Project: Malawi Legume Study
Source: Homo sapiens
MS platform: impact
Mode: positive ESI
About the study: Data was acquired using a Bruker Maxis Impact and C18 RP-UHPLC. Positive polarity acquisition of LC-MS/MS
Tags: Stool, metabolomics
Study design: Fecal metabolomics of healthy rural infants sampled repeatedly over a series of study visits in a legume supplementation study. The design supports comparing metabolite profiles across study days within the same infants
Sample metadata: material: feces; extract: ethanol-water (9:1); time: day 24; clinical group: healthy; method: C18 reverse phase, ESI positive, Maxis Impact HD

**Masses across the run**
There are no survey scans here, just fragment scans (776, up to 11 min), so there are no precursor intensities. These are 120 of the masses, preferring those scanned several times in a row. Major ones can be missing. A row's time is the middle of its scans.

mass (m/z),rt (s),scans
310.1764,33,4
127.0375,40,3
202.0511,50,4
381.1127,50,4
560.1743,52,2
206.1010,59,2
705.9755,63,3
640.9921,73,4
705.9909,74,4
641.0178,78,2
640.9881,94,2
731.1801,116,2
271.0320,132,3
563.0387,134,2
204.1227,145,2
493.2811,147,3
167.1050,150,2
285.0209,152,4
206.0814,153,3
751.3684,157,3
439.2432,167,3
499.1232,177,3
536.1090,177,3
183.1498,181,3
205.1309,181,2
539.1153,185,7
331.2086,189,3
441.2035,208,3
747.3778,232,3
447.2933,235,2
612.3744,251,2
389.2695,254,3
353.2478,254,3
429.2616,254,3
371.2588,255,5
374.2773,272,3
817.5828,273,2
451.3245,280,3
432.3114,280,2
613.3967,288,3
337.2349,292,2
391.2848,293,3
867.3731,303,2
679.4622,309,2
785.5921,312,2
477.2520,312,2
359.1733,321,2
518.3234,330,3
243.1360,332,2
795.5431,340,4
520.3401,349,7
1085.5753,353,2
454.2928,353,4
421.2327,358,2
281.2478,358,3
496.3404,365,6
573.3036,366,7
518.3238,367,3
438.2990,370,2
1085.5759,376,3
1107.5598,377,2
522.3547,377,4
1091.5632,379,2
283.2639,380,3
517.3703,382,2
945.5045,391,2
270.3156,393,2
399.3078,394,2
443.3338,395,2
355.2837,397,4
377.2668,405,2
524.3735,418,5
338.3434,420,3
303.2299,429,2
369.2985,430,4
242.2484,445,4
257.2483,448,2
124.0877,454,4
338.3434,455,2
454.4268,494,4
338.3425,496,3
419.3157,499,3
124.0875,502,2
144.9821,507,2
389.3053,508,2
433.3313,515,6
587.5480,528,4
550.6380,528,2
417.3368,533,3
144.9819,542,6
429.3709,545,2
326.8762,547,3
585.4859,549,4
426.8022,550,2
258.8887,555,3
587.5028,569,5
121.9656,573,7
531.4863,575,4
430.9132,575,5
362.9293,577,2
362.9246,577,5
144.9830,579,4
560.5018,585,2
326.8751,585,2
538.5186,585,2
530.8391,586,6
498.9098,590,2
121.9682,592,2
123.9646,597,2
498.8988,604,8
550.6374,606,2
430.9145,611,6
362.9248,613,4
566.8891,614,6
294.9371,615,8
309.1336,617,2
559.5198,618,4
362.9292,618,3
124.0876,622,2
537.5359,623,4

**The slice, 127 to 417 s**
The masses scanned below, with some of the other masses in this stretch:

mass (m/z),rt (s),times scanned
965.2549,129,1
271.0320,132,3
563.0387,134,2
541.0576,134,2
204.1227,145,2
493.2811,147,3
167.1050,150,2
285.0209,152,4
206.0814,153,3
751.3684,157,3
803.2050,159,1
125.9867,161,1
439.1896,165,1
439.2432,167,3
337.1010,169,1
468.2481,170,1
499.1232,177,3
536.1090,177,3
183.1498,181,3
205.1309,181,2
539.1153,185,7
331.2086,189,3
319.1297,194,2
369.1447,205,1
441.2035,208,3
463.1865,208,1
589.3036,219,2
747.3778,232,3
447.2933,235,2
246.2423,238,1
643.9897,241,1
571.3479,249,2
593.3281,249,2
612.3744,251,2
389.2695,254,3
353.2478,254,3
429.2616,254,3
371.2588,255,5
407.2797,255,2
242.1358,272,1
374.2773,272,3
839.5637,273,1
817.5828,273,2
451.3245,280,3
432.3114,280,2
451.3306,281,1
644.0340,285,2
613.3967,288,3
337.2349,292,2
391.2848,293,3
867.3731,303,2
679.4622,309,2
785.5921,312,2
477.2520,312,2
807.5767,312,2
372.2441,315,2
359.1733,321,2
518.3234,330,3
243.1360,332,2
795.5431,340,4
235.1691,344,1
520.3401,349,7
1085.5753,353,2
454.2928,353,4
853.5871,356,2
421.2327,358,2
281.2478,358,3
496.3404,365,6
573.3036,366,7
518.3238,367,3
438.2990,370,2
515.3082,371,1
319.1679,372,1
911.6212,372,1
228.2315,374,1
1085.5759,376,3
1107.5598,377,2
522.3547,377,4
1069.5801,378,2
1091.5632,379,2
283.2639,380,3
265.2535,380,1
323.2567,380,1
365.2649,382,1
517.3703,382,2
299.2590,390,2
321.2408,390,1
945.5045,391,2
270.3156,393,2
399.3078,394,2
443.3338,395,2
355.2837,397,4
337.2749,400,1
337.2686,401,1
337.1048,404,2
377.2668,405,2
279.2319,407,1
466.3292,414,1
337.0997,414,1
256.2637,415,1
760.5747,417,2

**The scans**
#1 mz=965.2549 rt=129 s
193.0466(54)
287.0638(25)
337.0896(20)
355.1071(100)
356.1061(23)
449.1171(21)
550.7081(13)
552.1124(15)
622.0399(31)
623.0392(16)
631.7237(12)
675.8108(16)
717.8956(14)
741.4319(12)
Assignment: Ion formula probably C43H49O25+. Much of the strong signal is not assigned to this ion.

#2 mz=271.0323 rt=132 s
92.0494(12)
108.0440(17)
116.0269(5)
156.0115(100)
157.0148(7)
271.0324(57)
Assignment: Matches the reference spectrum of sulfamethizole. Formula C9H10N4O2S2, ion [M+H]+, structure Cc1nnc(NS(=O)(=O)c2ccc(N)cc2)s1.
Peak assignments:
  271.0324 = C9H11N4O2S2+ precursor
  156.0115 = C6H6NO2S+ (piece *S(=O)(=O)c1ccc(N)cc1)
  116.0269 = C3H6N3S+ loss of C6H5NO2S
  108.0440 = C6H6NO+ loss of C3H5N3OS2
  92.0494 = C6H6N+ (piece *c1ccc(N)cc1)

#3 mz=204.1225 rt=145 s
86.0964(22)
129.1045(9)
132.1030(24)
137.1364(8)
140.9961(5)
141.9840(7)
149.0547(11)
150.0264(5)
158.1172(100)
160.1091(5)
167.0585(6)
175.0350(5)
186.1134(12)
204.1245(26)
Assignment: Ion formula C9H18NO4+; adduct and structure open. A better scan would help confirm this. Confidence 0.96.
Peak assignments:
  204.1245 = C9H18NO4+ precursor
  186.1134 = C9H16NO3+ loss of H2O
  158.1172 = C8H16NO2+ loss of CH2O2
  132.1030 = C6H14NO2+ loss of C3H4O2
  86.0964 = C5H12N+ loss of C4H6O4

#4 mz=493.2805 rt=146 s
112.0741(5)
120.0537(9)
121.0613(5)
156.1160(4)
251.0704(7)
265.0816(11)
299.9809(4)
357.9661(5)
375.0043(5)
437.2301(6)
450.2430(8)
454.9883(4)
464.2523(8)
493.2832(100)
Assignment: Ion formula C28H37N4O4+; adduct and structure open. A better scan would help confirm this.

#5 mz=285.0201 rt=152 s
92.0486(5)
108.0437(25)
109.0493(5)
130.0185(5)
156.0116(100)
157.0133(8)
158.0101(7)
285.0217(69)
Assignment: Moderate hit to Sulfaclozine, Nc1ccc(S(=O)(=O)Nc2cncc(Cl)n2)cc1; C10H9ClN4O2S as [M+H]+. The formula is firmer than the structure. Ambiguous: Sulfachloropyridazine (Nc1ccc(S(=O)(=O)Nc2ccc(Cl)nn2)cc1) fits too.
Peak assignments:
  285.0217 = C10H10ClN4O2S+ precursor
  156.0116 = C6H6NO2S+ loss of C4H4ClN3
  108.0437 = C6H6NO+ loss of C4H4ClN3OS
  92.0486 = C6H6N+ loss of C4H4ClN3O2S

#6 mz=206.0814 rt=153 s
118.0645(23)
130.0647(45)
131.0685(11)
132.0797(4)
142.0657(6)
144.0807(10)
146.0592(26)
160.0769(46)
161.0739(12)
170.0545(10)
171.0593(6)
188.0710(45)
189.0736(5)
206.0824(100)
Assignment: C11H11NO3, seen as [M+H]+. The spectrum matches Indolelactic acid, O=C(O)C(O)Cc1c[nH]c2ccccc12 (MSI level 2).
Peak assignments:
  206.0824 = C11H12NO3+ precursor
  188.0710 = C11H10NO2+ loss of H2O
  160.0769 = C10H10NO+ loss of CH2O2
  146.0592 = C9H8NO+ loss of C2H4O2
  144.0807 = C10H10N+ loss of CH2O3
  142.0657 = C10H8N+ loss of CH2O2 + H2O
  132.0797 = C9H10N+ (piece *Cc1c[nH]c2ccccc12)
  130.0647 = C9H8N+ indolylmethyl (quinolinium)
  118.0645 = C8H8N+ (piece *c1c[nH]c2ccccc12)

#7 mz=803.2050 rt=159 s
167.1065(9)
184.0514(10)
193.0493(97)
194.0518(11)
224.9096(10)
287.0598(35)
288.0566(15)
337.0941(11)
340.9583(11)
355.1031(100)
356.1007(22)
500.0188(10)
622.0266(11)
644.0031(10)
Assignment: Ion C37H39O20+, likely [M+H]+ of C37H38O20; structure open. Confidence 0.80.
Peak assignments:
  355.1031 = C16H19O9+
  337.0941 = C16H17O8+
  287.0598 = C8H15O11+
  193.0493 = C10H9O4+
  167.1065 = C10H15O2+

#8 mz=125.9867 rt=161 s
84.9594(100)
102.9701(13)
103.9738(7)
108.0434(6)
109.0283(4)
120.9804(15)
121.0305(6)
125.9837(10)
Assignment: Reads as calcium adduct ion (CaC3H4NO2+). Confidence 0.65.

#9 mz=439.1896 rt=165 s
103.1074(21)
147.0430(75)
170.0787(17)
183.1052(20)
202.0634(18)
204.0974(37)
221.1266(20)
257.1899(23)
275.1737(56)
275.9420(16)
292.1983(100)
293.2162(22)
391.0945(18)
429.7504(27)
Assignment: Ion formula probably C24H27N2O6+. A better scan would help confirm this.

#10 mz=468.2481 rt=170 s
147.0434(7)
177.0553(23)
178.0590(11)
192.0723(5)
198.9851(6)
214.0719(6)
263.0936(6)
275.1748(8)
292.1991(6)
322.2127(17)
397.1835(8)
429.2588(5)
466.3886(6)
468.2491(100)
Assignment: Ion formula probably C26H34N3O5+. Confidence 0.58.
Peak assignments:
  468.2491 = C26H34N3O5+ precursor
  322.2127 = C17H28N3O3+ loss of C9H6O2
  275.1748 = C16H23N2O2+ loss of C10H11NO3
  214.0719 = C9H12NO5+
  177.0553 = C10H9O3+
  147.0434 = C9H7O2+
Ranked candidates for C26H33N3O5 [M+H]+:
  0.07 COc1cc(C=CC(=O)N(CCCN)CCCCNC(=O)C=Cc2ccc(O)cc2)ccc1O
  0.04 COc1cc(C=CC(=O)NCCCNCCCCNC(=O)C=Cc2ccc(O)cc2)ccc1O
  0.03 COc1cc(C=CC(=O)N(CCCCN)CCCNC(=O)C=Cc2ccc(O)cc2)ccc1O
  0.86 not listed

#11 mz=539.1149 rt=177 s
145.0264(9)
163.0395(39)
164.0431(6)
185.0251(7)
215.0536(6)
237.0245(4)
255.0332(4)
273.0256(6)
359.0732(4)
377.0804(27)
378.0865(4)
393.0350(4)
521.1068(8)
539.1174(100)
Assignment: [M+Na]+ of C25H24O12: Isochlorogenic acid A, O=C(C=Cc1ccc(O)c(O)c1)OC1CC(O)(C(=O)O)CC(OC(=O)C=Cc2ccc(O)c(O)c2)C1O, or an isomer much like it. Confidence 0.94.
Peak assignments:
  539.1174 = C25H24NaO12+ precursor
  521.1068 = C25H22NaO11+ loss of H2O
  359.0732 = C16H16NaO8+ loss of C9H8O4
  273.0256 = C10H9O9+
  237.0245 = C7H9O9+
  163.0395 = C9H7O3+
  145.0264 = C7H6NaO2+

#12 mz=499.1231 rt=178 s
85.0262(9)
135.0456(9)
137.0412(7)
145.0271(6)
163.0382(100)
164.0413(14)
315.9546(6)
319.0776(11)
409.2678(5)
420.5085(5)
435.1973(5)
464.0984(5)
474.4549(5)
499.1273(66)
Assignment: Ion C25H23O11+, likely [M+H]+ of C25H22O11; structure open. Confidence 0.74.
Peak assignments:
  499.1273 = C25H23O11+ precursor
  163.0382 = C9H7O3+

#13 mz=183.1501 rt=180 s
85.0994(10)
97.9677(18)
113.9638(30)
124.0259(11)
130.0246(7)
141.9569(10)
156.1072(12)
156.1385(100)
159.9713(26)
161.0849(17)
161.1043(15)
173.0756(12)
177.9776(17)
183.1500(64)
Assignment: Ion C10H19N2O+, likely [M+H]+ of C10H18N2O; structure open. Much of the strong signal is not assigned to this ion.

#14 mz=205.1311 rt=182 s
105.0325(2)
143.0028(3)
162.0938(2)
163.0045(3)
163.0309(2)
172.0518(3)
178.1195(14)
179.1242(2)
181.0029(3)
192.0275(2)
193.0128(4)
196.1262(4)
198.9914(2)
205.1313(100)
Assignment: Comes out with scan 13, and the two masses fit one molecule, C10H18N2O, as [M+H]+ there and [M+Na]+ here. So this ion is probably C10H18N2NaO+.

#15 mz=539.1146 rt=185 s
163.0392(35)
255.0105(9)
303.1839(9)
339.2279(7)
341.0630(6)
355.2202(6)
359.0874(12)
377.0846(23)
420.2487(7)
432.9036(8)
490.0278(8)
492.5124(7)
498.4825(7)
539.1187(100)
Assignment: Ion formula probably C25H24NaO12+.

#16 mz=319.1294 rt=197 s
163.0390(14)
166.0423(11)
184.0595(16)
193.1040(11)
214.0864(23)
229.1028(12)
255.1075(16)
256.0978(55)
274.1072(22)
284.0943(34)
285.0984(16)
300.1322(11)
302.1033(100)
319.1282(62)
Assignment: Ion formula probably C16H19N2O5+. Confidence 0.62.
Peak assignments:
  319.1282 = C16H19N2O5+ precursor
  302.1033 = C16H16NO5+ loss of NH3
  274.1072 = C15H16NO4+ loss of CH3NO
  256.0978 = C15H14NO3+ loss of CH5NO2
  214.0864 = C13H12NO2+ loss of C3H7NO3
  184.0595 = C8H10NO4+ loss of C8H9NO
  163.0390 = C9H7O3+ loss of C7H12N2O2

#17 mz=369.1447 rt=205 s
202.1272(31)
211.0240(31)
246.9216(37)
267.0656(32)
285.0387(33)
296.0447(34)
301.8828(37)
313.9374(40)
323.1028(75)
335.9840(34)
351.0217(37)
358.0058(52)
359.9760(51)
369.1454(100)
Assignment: Ion formula probably C18H22N2NaO5+. This ion alone may not settle the call. Much of the strong signal is not assigned to this ion.

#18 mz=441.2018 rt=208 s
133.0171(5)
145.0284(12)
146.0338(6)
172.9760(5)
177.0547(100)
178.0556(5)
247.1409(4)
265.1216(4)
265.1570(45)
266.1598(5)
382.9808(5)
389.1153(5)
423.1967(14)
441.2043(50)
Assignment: [M+H]+ of C24H28N2O6; probably Diferuloyl putrescine, COc1cc(C=CC(=O)NCCCCNC(=O)C=Cc2ccc(O)c(OC)c2)ccc1O or a near isomer. Confidence 0.74. Class: Cinnamic acids and derivatives.
Peak assignments:
  441.2043 = C24H29N2O6+ precursor
  265.1570 = C19H21O+ loss of C5H8N2O5
  265.1216 = C18H17O2+ loss of C6H12N2O4
  177.0547 = C10H9O3+
  145.0284 = C9H5O2+
Ranked candidates for C24H28N2O6 [M+H]+:
  0.45 Diferuloyl putrescine, COc1cc(C=CC(=O)NCCCCNC(=O)C=Cc2ccc(O)c(OC)c2)ccc1O
  0.12 COc1ccc(C=CC(=O)NCCCCNC(=O)C=Cc2ccc(OC)c(O)c2)cc1O
  0.03 COc1cc(C=CC(=O)N(CCCCN)C(=O)C=Cc2ccc(O)c(OC)c2)ccc1O
  0.03 COc1cc(C=CC(=O)NCCCCNC(=O)C=Cc2cccc(O)c2OC)ccc1O
  0.37 not listed

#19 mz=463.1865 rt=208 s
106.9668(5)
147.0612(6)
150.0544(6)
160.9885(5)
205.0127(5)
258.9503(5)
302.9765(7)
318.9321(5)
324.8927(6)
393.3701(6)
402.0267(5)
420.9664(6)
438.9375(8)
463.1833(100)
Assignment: Comes out with scan 18, and together they fit one molecule, C24H28N2O6, as [M+H]+ there and [M+Na]+ here. So this ion is probably C24H28N2NaO6+.

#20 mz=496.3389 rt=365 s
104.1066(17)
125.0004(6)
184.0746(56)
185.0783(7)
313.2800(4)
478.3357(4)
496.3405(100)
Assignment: [M+H]+ of LPC 16:0, C24H50NO7P (rule-based lipid annotation).
Peak assignments:
  496.3405 = C24H51NO7P+ precursor
  125.0004 = C2H6O4P+
  104.1066 = C5H14NO+

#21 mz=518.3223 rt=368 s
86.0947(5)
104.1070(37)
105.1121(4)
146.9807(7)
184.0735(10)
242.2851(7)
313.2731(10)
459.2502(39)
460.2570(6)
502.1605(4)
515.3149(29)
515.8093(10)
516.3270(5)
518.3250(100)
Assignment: Elutes with scan 20, and the two masses fit one molecule, C24H50NO7P, as [M+H]+ there and [M+Na]+ here. Tentatively the lipid LPC 16:0 (C24H50NO7P, [M+Na]+). Confidence 0.64.
Peak assignments:
  518.3250 = C24H50NNaO7P+ precursor
  459.2502 = C21H41NaO7P+ loss of C3H9N
  313.2731 = C19H37O3+
  242.2851 = C16H36N+
  146.9807 = C2H5NaO4P+
  104.1070 = C5H14NO+

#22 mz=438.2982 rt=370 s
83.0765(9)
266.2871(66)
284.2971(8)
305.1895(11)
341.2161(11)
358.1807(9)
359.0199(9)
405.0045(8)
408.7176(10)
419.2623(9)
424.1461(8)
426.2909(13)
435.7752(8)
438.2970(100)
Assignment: Ion formula probably C21H45NO6P+.

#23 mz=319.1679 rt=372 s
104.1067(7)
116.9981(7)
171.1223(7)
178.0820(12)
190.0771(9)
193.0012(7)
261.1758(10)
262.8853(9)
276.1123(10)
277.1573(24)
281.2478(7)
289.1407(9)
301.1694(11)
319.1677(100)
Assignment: Neutral losses: C2H2O to 277.1573. By mass alone: 104.1067 C5H14NO+. No confident formula. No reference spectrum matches.

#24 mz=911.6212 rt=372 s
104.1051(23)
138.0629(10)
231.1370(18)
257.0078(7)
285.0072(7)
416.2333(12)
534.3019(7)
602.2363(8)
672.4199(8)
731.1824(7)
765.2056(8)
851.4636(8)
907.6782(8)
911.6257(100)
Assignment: Ion formula probably C45H92NaO16+. This ion alone may not settle the call.

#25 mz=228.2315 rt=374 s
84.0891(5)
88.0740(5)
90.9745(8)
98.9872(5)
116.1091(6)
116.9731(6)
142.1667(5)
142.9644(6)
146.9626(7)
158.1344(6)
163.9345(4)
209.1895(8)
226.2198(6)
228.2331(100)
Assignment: Ion formula probably C14H30NO+. A better scan would help confirm this.

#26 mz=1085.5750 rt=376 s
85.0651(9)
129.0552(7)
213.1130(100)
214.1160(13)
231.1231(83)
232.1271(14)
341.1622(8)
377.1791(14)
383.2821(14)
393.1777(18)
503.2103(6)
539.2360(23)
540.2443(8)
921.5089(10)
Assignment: Ion C51H89O24+, likely [M+H]+ of C51H88O24; structure open. Confidence 0.88. Class: Organooxygen compounds.
Peak assignments:
  921.5089 = C45H77O19+ loss of C6H12O5
  393.1777 = C17H29O10+
  383.2821 = C22H39O5+
  377.1791 = C17H29O9+
  341.1622 = C17H25O7+
  231.1231 = C11H19O5+
  213.1130 = C11H17O4+
  129.0552 = C6H9O3+
  85.0651 = C5H9O+

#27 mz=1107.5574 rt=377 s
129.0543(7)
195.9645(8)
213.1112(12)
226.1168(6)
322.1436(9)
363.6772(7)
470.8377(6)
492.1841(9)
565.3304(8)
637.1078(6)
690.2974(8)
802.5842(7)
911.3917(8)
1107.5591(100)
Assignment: Comes out with scan 26, and together they fit one molecule, C51H88O24, as [M+H]+ there and [M+Na]+ here. So this ion is probably C51H88NaO24+.

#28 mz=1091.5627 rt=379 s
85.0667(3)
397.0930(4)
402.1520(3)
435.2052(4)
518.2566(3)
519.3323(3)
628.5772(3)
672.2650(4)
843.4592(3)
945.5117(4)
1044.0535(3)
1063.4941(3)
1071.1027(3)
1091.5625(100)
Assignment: Ion formula C51H88NaO23+; adduct and structure open. This ion alone may not settle the call.

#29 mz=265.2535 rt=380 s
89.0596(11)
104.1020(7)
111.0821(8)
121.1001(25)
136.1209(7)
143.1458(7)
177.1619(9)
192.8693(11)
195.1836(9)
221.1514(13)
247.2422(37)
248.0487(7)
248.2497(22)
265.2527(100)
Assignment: Ion C18H33O+, likely [M+H]+ of C18H32O; structure open.

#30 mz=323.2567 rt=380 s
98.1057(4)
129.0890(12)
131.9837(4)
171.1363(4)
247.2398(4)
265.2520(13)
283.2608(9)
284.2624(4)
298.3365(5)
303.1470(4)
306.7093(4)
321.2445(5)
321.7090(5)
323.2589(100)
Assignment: Ion formula C20H35O3+; adduct and structure open. A better scan would help confirm this.

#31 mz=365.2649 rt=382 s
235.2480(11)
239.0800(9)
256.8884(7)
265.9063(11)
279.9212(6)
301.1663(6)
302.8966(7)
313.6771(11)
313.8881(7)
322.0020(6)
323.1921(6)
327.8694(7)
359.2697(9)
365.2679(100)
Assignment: Ion formula probably C20H38NaO4+. This ion alone may not settle the call.

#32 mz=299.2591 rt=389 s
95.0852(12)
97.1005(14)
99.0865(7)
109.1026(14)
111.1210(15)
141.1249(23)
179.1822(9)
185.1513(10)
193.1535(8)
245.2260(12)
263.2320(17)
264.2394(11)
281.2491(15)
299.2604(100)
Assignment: Ion formula C18H35O3+; adduct and structure open.

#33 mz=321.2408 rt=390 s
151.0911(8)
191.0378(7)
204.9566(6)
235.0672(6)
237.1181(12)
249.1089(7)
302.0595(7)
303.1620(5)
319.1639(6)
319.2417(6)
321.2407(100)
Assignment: Ion formula probably C20H33O3+. A better scan would help confirm this.

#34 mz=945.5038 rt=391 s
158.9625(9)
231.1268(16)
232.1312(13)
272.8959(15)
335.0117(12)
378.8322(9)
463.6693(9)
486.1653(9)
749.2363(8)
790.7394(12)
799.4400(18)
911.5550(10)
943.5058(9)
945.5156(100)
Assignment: Ion formula probably C45H78NaO19+. This ion alone may not settle the call.

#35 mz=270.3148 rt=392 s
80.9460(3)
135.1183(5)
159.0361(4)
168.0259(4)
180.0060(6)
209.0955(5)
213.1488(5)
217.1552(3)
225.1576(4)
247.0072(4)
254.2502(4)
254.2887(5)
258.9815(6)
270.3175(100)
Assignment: Ion formula C18H40N+; adduct and structure open. A better scan would help confirm this.

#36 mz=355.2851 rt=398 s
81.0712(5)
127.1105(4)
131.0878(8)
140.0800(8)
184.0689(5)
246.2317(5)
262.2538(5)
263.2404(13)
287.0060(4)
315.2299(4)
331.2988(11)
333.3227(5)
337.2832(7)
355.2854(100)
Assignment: Ion formula probably C21H39O4+.

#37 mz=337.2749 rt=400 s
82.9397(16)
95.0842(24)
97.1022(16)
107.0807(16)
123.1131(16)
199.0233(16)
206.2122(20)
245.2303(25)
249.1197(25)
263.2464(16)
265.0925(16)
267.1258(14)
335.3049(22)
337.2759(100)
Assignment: Ion formula C21H37O3+; adduct and structure open. A better scan would help confirm this.

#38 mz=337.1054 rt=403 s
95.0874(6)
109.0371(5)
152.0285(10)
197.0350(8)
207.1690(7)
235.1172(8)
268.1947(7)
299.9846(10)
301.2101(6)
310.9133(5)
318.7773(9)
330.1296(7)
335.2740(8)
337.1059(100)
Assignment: Ion formula C18H18NaO5+; adduct and structure open. This ion alone may not settle the call.

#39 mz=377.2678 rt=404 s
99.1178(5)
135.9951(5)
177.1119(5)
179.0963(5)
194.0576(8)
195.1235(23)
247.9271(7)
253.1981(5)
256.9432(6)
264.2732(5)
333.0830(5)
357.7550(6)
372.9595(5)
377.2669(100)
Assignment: Ion formula probably C21H38NaO4+. A better scan would help confirm this.

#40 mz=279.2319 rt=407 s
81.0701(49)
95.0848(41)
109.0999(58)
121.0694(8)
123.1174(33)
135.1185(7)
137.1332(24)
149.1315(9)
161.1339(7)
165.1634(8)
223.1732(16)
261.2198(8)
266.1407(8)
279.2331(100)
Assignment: Ion formula C18H31O2+; adduct and structure open. Confidence 1.00.
Peak assignments:
  279.2331 = C18H31O2+ precursor
  261.2198 = C18H29O+ loss of H2O
  165.1634 = C12H21+ loss of C6H10O2
  161.1339 = C12H17+ loss of C6H14O2
  149.1315 = C11H17+ loss of C7H14O2
  137.1332 = C10H17+ loss of C8H14O2
  123.1174 = C9H15+ loss of C9H16O2
  95.0848 = C7H11+ loss of C11H20O2
  81.0701 = C6H9+ loss of C12H22O2

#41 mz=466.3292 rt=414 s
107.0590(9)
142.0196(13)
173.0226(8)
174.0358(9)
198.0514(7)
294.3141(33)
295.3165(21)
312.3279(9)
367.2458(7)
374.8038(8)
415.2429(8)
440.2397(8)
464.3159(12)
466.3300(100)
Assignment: Ion formula C23H49NO6P+; adduct and structure open. A better scan would help confirm this.

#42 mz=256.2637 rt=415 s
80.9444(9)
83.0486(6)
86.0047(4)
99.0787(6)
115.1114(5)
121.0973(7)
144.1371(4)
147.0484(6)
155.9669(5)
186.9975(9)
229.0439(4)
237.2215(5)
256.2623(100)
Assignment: Ion formula probably C16H34NO+. A better scan would help confirm this.

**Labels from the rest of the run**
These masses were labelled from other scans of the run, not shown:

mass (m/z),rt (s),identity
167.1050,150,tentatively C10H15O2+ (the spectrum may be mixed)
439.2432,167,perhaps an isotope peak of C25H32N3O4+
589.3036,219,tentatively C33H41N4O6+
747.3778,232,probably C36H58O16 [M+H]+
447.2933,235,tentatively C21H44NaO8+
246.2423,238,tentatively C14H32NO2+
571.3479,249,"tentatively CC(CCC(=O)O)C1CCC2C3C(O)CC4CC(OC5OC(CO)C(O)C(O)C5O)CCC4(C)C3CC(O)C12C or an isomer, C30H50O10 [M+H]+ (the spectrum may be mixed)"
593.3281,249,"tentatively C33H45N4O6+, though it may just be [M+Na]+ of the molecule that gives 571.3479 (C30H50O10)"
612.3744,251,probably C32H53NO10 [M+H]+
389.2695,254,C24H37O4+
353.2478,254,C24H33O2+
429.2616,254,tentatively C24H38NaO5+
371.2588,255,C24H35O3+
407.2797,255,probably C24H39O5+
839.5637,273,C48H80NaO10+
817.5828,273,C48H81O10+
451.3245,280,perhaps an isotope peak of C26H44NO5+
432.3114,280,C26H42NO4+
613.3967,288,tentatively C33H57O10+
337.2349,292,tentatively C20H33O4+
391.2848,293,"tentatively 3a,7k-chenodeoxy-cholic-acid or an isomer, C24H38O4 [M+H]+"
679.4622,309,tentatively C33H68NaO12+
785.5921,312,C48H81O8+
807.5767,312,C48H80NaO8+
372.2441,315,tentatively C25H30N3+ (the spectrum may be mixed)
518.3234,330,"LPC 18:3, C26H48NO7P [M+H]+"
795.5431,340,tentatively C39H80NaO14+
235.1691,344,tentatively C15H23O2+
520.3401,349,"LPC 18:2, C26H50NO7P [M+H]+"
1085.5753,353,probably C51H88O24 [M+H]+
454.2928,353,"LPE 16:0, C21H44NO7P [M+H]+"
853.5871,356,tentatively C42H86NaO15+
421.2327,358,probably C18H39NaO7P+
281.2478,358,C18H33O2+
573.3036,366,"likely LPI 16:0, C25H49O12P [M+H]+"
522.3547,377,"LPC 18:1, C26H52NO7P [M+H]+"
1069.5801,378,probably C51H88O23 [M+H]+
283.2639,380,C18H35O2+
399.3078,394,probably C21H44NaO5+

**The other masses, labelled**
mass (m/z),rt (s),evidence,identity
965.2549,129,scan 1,tentatively C43H49O25+ (the spectrum may be mixed)
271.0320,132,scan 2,"putatively sulfamethizole, C9H10N4O2S2 [M+H]+, often an added standard"
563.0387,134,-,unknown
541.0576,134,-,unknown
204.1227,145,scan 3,probably C9H18NO4+
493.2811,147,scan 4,probably C28H37N4O4+
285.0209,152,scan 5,"tentatively Sulfaclozine or an isomer, C10H9ClN4O2S [M+H]+, often an added standard"
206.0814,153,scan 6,"putatively Indolelactic acid, C11H11NO3 [M+H]+"
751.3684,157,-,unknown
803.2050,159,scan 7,probably C37H38O20 [M+H]+
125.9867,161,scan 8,probably a calcium adduct ion
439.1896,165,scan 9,tentatively C24H27N2O6+
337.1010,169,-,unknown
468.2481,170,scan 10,tentatively C26H34N3O5+
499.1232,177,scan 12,probably C25H22O11 [M+H]+
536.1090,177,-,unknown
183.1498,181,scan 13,probably C10H18N2O [M+H]+ (the spectrum may be mixed)
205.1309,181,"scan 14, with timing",probably [M+Na]+ of the molecule that gives 183.1498 (C10H18N2O)
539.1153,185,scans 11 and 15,"Isochlorogenic acid A or an isomer, C25H24O12 [M+Na]+"
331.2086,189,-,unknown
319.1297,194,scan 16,tentatively C16H19N2O5+
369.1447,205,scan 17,tentatively C18H22N2NaO5+ (the spectrum may be mixed)
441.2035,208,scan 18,"likely Diferuloyl putrescine or an isomer, C24H28N2O6 [M+H]+"
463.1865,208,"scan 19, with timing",probably [M+Na]+ of the molecule that gives 441.2035 (likely Diferuloyl putrescine or an isomer)
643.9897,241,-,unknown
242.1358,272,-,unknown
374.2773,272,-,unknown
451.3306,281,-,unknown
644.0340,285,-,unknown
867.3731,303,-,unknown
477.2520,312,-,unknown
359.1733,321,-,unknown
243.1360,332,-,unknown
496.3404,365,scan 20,"LPC 16:0, C24H50NO7P [M+H]+"
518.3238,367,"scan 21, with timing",probably [M+Na]+ of the molecule that gives 496.3404 (LPC 16:0)
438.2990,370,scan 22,tentatively C21H45NO6P+
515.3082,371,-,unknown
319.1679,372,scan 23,unknown
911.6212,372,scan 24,tentatively C45H92NaO16+
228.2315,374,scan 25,tentatively C14H30NO+
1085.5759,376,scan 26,probably C51H88O24 [M+H]+
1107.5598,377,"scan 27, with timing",probably [M+Na]+ of the molecule that gives 1085.5759 (C51H88O24)
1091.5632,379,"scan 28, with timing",probably [M+Na]+ of the molecule that gives 1069.5801 (C51H88O23)
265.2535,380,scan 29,probably C18H32O [M+H]+
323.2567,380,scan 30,probably C20H35O3+
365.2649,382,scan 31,tentatively C20H38NaO4+
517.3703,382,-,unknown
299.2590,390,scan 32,probably C18H35O3+
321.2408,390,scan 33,tentatively C20H33O3+
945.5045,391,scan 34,tentatively C45H78NaO19+
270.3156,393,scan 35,probably C18H40N+
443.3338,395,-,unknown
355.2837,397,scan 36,tentatively C21H39O4+
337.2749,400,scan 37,probably C21H37O3+
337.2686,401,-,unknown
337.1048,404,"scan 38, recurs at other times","probably C18H18NaO5+ (perhaps background, or a peak's tail)"
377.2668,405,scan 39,tentatively C21H38NaO4+
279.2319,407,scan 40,C18H31O2+
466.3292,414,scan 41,probably C23H49NO6P+
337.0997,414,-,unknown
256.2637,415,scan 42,tentatively C16H34NO+
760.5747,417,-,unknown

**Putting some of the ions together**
- At 181 s, 2 masses probably come from one molecule, C10H18N2O: 183.1498 [M+H]+ and 205.1309 [M+Na]+.
- At 208 s, 2 masses probably come from one molecule, likely Diferuloyl putrescine or an isomer (C24H28N2O6): 441.2035 [M+H]+ and 463.1865 [M+Na]+.
- At 365 s, 2 masses probably come from one molecule, LPC 16:0 (C24H50NO7P): 496.3404 [M+H]+ and 518.3238 [M+Na]+.
- At 376 s, 2 masses probably come from one molecule, C51H88O24: 1085.5759 [M+H]+ and 1107.5598 [M+Na]+.
- At 378 s, 2 masses probably come from one molecule, C51H88O23: 1069.5801 [M+H]+ and 1091.5632 [M+Na]+.